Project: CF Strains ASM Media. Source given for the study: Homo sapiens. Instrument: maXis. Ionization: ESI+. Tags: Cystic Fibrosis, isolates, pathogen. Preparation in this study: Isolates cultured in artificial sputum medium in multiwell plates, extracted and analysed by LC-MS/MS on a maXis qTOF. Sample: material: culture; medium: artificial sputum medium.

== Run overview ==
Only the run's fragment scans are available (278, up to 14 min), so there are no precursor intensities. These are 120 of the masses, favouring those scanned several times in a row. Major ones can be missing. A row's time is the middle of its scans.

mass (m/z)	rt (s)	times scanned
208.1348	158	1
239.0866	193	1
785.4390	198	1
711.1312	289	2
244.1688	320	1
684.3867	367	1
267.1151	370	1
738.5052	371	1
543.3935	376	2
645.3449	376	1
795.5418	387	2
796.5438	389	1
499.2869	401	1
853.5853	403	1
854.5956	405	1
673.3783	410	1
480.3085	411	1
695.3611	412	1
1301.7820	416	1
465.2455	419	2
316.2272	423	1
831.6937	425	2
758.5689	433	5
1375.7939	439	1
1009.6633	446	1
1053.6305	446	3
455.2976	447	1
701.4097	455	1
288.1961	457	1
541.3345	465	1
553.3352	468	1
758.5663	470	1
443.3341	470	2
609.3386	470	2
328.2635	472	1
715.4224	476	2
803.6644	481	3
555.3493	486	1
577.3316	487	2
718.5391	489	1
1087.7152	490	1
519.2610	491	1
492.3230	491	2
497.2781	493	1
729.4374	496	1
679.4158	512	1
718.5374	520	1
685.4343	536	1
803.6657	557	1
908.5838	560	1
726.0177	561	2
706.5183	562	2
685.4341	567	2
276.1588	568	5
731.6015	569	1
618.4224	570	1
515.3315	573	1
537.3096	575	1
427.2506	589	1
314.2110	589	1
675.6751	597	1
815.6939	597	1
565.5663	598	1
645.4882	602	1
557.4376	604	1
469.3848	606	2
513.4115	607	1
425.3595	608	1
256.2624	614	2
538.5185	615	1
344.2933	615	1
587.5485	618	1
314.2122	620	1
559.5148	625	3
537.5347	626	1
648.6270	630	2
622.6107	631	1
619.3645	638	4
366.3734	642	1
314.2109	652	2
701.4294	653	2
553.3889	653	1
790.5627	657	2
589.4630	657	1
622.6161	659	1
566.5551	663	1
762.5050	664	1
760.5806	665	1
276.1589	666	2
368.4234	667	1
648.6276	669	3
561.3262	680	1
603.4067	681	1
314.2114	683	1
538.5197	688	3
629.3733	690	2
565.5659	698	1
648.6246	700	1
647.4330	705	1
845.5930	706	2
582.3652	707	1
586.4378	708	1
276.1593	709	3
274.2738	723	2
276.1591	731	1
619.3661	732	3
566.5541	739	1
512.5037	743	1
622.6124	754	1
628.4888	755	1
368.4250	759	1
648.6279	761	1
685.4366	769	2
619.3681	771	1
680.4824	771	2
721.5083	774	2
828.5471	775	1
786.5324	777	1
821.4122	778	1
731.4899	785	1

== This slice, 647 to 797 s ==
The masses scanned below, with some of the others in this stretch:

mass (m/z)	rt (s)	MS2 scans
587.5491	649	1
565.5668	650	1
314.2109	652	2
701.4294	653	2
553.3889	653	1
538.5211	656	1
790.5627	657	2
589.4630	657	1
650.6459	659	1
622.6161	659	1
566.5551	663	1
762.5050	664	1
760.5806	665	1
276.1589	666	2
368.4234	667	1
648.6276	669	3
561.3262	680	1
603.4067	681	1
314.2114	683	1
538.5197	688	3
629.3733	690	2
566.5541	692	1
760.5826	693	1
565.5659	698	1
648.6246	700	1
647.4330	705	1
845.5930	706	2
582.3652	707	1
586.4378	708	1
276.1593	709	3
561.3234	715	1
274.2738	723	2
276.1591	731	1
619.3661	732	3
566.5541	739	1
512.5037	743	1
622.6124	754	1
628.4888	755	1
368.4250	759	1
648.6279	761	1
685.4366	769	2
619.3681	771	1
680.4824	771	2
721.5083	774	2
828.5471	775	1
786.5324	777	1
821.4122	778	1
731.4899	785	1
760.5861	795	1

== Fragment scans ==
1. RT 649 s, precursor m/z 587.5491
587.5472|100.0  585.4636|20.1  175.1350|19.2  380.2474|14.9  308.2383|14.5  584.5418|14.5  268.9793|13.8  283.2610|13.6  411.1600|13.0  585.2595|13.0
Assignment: The ion is C36H72N2NaO2+. Another ion of the same compound would help confirm this.

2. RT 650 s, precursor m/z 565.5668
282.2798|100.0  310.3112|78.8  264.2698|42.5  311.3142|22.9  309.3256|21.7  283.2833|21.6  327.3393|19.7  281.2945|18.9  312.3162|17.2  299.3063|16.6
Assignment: [M+H]+ of C36H72N2O2; a weak lead is N-[2-(hexadecanoylamino)ethyl]octadecanamide, CCCCCCCCCCCCCCCCCC(=O)NCCNC(=O)CCCCCCCCCCCCCCC or something close to it. (p = 0.69).
Peak formulas, by exact mass: 327.3393 C20H43N2O+; 310.3112 C20H40NO+; 309.3256 C20H41N2+; 299.3063 C18H39N2O+; 282.2798 C18H36NO+; 281.2945 C18H37N2+; 264.2698 C18H34N+

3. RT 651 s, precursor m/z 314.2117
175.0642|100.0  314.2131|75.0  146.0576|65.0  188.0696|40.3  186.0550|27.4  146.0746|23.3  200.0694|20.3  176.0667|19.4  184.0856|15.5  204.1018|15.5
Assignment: Likely formula C20H27NO2 ([M+H]+, ion C20H28NO2+).

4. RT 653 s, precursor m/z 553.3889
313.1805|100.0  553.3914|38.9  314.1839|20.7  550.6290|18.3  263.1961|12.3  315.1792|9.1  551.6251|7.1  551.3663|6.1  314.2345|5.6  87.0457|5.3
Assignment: [M+Na]+ of C33H54O5; a weak lead is vitamin e succinate, Cc1c(C)c2c(c(C)c1OC(=O)CCC(=O)O)CCC(C)(CCCC(C)CCCC(C)CCCC(C)C)O2 or something close to it. This scan alone may not settle the call. (p = 0.52).
Peak formulas, by exact mass: 553.3914 C33H54NaO5+ precursor; 313.1805 C20H25O3+; 263.1961 C15H28NaO2+

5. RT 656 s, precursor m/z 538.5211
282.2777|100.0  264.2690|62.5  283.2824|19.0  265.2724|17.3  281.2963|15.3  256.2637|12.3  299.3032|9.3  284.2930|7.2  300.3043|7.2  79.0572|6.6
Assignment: [M+H]+ of Cer 18:1;O2/16:0, C34H67NO3 (rule-based lipid annotation).
Peak formulas, by exact mass: 284.2930 C18H38NO+; 282.2777 C18H36NO+; 264.2690 C18H34N+; 256.2637 C16H34NO+

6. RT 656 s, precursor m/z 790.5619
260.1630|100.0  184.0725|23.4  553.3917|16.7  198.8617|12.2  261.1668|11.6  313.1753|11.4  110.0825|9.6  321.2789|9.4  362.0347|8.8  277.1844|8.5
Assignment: Tentatively the lipid PC 34:2;O2 (C42H81NO10P, [M]+). (p = 0.57).
Peak formulas, by exact mass: 321.2789 C21H37O2+; 313.1753 C13H30O6P+; 260.1630 C16H22NO2+; 184.0725 C5H15NO4P+

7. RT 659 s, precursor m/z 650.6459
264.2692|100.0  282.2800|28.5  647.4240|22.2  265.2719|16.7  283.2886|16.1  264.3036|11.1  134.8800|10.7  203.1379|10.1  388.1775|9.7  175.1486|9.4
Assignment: Lipid: Cer 18:1;O2/24:0 (C42H83NO3, [M+H]+).
Peak formulas, by exact mass: 282.2800 C18H36NO+; 264.2692 C18H34N+; 175.1486 C13H19+

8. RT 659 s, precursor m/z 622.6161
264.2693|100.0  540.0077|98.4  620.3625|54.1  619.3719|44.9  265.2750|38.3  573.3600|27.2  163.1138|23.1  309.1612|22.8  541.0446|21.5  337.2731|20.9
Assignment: Level 3: Cer 18:1;O2/22:0 | C40H79NO3 | [M+H]+.
Peak formulas, by exact mass: 337.2731 C21H37O3+; 264.2693 C18H34N+

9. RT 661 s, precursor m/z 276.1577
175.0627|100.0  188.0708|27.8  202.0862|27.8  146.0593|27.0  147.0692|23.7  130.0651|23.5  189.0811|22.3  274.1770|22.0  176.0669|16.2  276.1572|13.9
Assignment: Best ion formula, uncertain: C16H22NO3+. (p = 0.57).
Peak formulas, by exact mass: 276.1572 C16H22NO3+ precursor; 202.0862 C12H12NO2+ (loss of C4H10O); 188.0708 C11H10NO2+ (loss of C5H12O); 146.0593 C9H8NO+ (loss of C7H14O2); 130.0651 C9H8N+ (loss of C7H14O3)

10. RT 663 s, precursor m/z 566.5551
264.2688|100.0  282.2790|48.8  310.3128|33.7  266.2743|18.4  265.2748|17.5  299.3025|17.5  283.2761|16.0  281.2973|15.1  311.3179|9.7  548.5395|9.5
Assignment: The ion is C36H72NO3+. (p = 0.97). Class: Sphingolipids. This scan alone may not settle the call.
Peak formulas, by exact mass: 548.5395 C36H70NO2+ (loss of H2O); 310.3128 C20H40NO+; 282.2790 C18H36NO+; 264.2688 C18H34N+

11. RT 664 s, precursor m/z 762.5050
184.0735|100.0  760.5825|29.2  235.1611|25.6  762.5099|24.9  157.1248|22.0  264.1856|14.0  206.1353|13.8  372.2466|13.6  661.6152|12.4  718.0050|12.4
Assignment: Best ion formula, uncertain: C43H73NO8P+. This scan alone may not settle the call. (p = 0.78).
Peak formulas, by exact mass: 762.5099 C43H73NO8P+ precursor; 184.0735 C5H15NO4P+

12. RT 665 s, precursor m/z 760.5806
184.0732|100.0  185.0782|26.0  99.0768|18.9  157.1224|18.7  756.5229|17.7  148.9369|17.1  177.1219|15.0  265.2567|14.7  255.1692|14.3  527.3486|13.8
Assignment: Probably PC 34:1, C42H82NO8P, as [M+H]+.

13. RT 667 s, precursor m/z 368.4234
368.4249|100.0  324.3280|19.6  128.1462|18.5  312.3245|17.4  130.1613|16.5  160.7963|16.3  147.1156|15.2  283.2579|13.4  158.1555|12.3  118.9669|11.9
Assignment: Best ion formula, uncertain: C25H54N+. This scan alone may not settle the call. Much of the strong signal is not assigned to this ion.

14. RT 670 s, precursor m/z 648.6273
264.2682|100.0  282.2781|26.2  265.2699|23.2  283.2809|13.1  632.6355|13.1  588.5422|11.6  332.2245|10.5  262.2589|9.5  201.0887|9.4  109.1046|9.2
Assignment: Cer 18:1;O2/24:1, C42H81NO3, [M+H]+; ceramide by its class-specific fragments.
Peak formulas, by exact mass: 282.2781 C18H36NO+; 264.2682 C18H34N+

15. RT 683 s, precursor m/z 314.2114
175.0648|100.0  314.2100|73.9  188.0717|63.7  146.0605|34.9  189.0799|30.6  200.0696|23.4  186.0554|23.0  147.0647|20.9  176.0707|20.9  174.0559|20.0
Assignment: Likely formula C20H27NO2 ([M+H]+, ion C20H28NO2+).

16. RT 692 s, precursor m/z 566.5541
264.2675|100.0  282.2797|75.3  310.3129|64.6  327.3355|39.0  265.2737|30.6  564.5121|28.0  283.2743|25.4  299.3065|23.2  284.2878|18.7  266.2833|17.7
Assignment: ceramide; Cer 18:1;O2/18:0; C36H71NO3; [M+H]+.
Peak formulas, by exact mass: 310.3129 C20H40NO+; 282.2797 C18H36NO+; 266.2833 C18H36N+; 264.2675 C18H34N+

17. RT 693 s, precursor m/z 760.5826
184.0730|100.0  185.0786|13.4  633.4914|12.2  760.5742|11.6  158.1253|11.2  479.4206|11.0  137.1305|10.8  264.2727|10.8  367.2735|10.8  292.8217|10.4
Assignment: Probably PC 34:1, C42H82NO8P, as [M+H]+. (p = 0.74).
Peak formulas, by exact mass: 479.4206 C27H60O4P+; 184.0730 C5H15NO4P+

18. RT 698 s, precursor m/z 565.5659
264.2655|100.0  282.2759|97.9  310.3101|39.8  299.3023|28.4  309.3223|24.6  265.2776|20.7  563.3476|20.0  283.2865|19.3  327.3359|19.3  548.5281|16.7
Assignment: Best ion formula, uncertain: C36H73N2O2+. This scan alone may not settle the call. Much of the strong signal is not assigned to this ion.

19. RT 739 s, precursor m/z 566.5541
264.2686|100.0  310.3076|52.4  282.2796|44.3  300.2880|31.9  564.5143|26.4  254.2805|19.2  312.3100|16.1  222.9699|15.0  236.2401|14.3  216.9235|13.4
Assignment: The fragments point to ceramide: Cer 18:1;O2/18:0, C36H71NO3, [M+H]+.
Peak formulas, by exact mass: 300.2880 C18H38NO2+; 282.2796 C18H36NO+; 264.2686 C18H34N+

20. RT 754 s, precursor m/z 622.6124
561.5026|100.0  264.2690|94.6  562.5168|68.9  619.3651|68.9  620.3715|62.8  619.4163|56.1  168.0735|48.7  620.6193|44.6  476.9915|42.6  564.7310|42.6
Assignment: Lipid: Cer 18:1;O2/22:0 (C40H79NO3, [M+H]+).
Peak formulas, by exact mass: 264.2690 C18H34N+

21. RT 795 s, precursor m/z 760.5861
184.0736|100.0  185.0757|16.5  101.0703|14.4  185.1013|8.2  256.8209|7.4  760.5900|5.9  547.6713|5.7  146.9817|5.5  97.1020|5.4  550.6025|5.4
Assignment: [M+H]+ of PC 34:1, C42H82NO8P. (p = 1.00).
Peak formulas, by exact mass: 760.5900 C42H83NO8P+ precursor; 184.0736 C5H15NO4P+; 97.1020 C7H13+

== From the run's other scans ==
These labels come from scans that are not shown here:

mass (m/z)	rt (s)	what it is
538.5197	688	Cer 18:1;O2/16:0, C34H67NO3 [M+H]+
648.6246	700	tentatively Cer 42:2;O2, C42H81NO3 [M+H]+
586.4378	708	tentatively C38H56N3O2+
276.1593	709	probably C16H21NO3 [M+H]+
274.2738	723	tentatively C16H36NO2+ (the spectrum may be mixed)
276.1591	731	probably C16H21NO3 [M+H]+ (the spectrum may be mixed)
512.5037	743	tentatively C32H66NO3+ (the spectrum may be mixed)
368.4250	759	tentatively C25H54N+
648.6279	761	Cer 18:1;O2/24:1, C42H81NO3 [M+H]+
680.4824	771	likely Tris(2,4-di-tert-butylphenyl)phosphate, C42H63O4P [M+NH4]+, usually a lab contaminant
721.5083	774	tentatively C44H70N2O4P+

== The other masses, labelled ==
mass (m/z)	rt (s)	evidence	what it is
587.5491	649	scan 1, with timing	probably [M+Na]+ of the molecule that gives 565.5668 (tentatively N-[2-(hexadecanoylamino)ethyl]octadecanamide or an isomer), usually a lab contaminant
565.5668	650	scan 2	tentatively N-[2-(hexadecanoylamino)ethyl]octadecanamide or an isomer, C36H72N2O2 [M+H]+, usually a lab contaminant
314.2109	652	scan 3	probably C20H27NO2 [M+H]+
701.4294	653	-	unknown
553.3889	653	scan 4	tentatively vitamin e succinate or an isomer, C33H54O5 [M+Na]+
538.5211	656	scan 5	Cer 18:1;O2/16:0, C34H67NO3 [M+H]+
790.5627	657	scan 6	tentatively PC 34:2;O2, C42H81NO10P [M]+
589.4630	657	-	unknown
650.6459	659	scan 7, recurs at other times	Cer 18:1;O2/24:0, C42H83NO3 [M+H]+ (perhaps background, or a peak's tail)
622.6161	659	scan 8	Cer 18:1;O2/22:0, C40H79NO3 [M+H]+
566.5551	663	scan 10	probably C36H72NO3+
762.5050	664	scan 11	tentatively C43H73NO8P+
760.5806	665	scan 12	likely PC 34:1, C42H82NO8P [M+H]+
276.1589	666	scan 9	tentatively C16H22NO3+
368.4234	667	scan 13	tentatively C25H54N+ (the spectrum may be mixed)
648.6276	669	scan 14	Cer 18:1;O2/24:1, C42H81NO3 [M+H]+
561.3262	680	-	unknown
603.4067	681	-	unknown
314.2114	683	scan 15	probably C20H27NO2 [M+H]+
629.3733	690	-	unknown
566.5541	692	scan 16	Cer 18:1;O2/18:0, C36H71NO3 [M+H]+
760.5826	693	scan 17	likely PC 34:1, C42H82NO8P [M+H]+
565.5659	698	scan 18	tentatively C36H73N2O2+ (the spectrum may be mixed)
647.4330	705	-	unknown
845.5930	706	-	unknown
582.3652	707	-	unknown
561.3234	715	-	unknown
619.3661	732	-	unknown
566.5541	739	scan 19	Cer 18:1;O2/18:0, C36H71NO3 [M+H]+
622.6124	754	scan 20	Cer 18:1;O2/22:0, C40H79NO3 [M+H]+
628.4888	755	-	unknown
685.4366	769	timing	probably [M+Na]+ of the molecule that gives 680.4824 (likely Tris(2,4-di-tert-butylphenyl)phosphate), usually a lab contaminant
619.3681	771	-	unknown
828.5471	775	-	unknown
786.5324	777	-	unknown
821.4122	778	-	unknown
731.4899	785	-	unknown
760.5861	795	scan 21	PC 34:1, C42H82NO8P [M+H]+

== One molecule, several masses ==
- At 650 s, 2 masses probably come from one molecule, tentatively N-[2-(hexadecanoylamino)ethyl]octadecanamide or an isomer (C36H72N2O2), usually a lab contaminant: 565.5668 [M+H]+ and 587.5491 [M+Na]+.
- At 771 s, 2 masses probably come from one molecule, likely Tris(2,4-di-tert-butylphenyl)phosphate (C42H63O4P), usually a lab contaminant: 680.4824 [M+NH4]+ and 685.4366 [M+Na]+.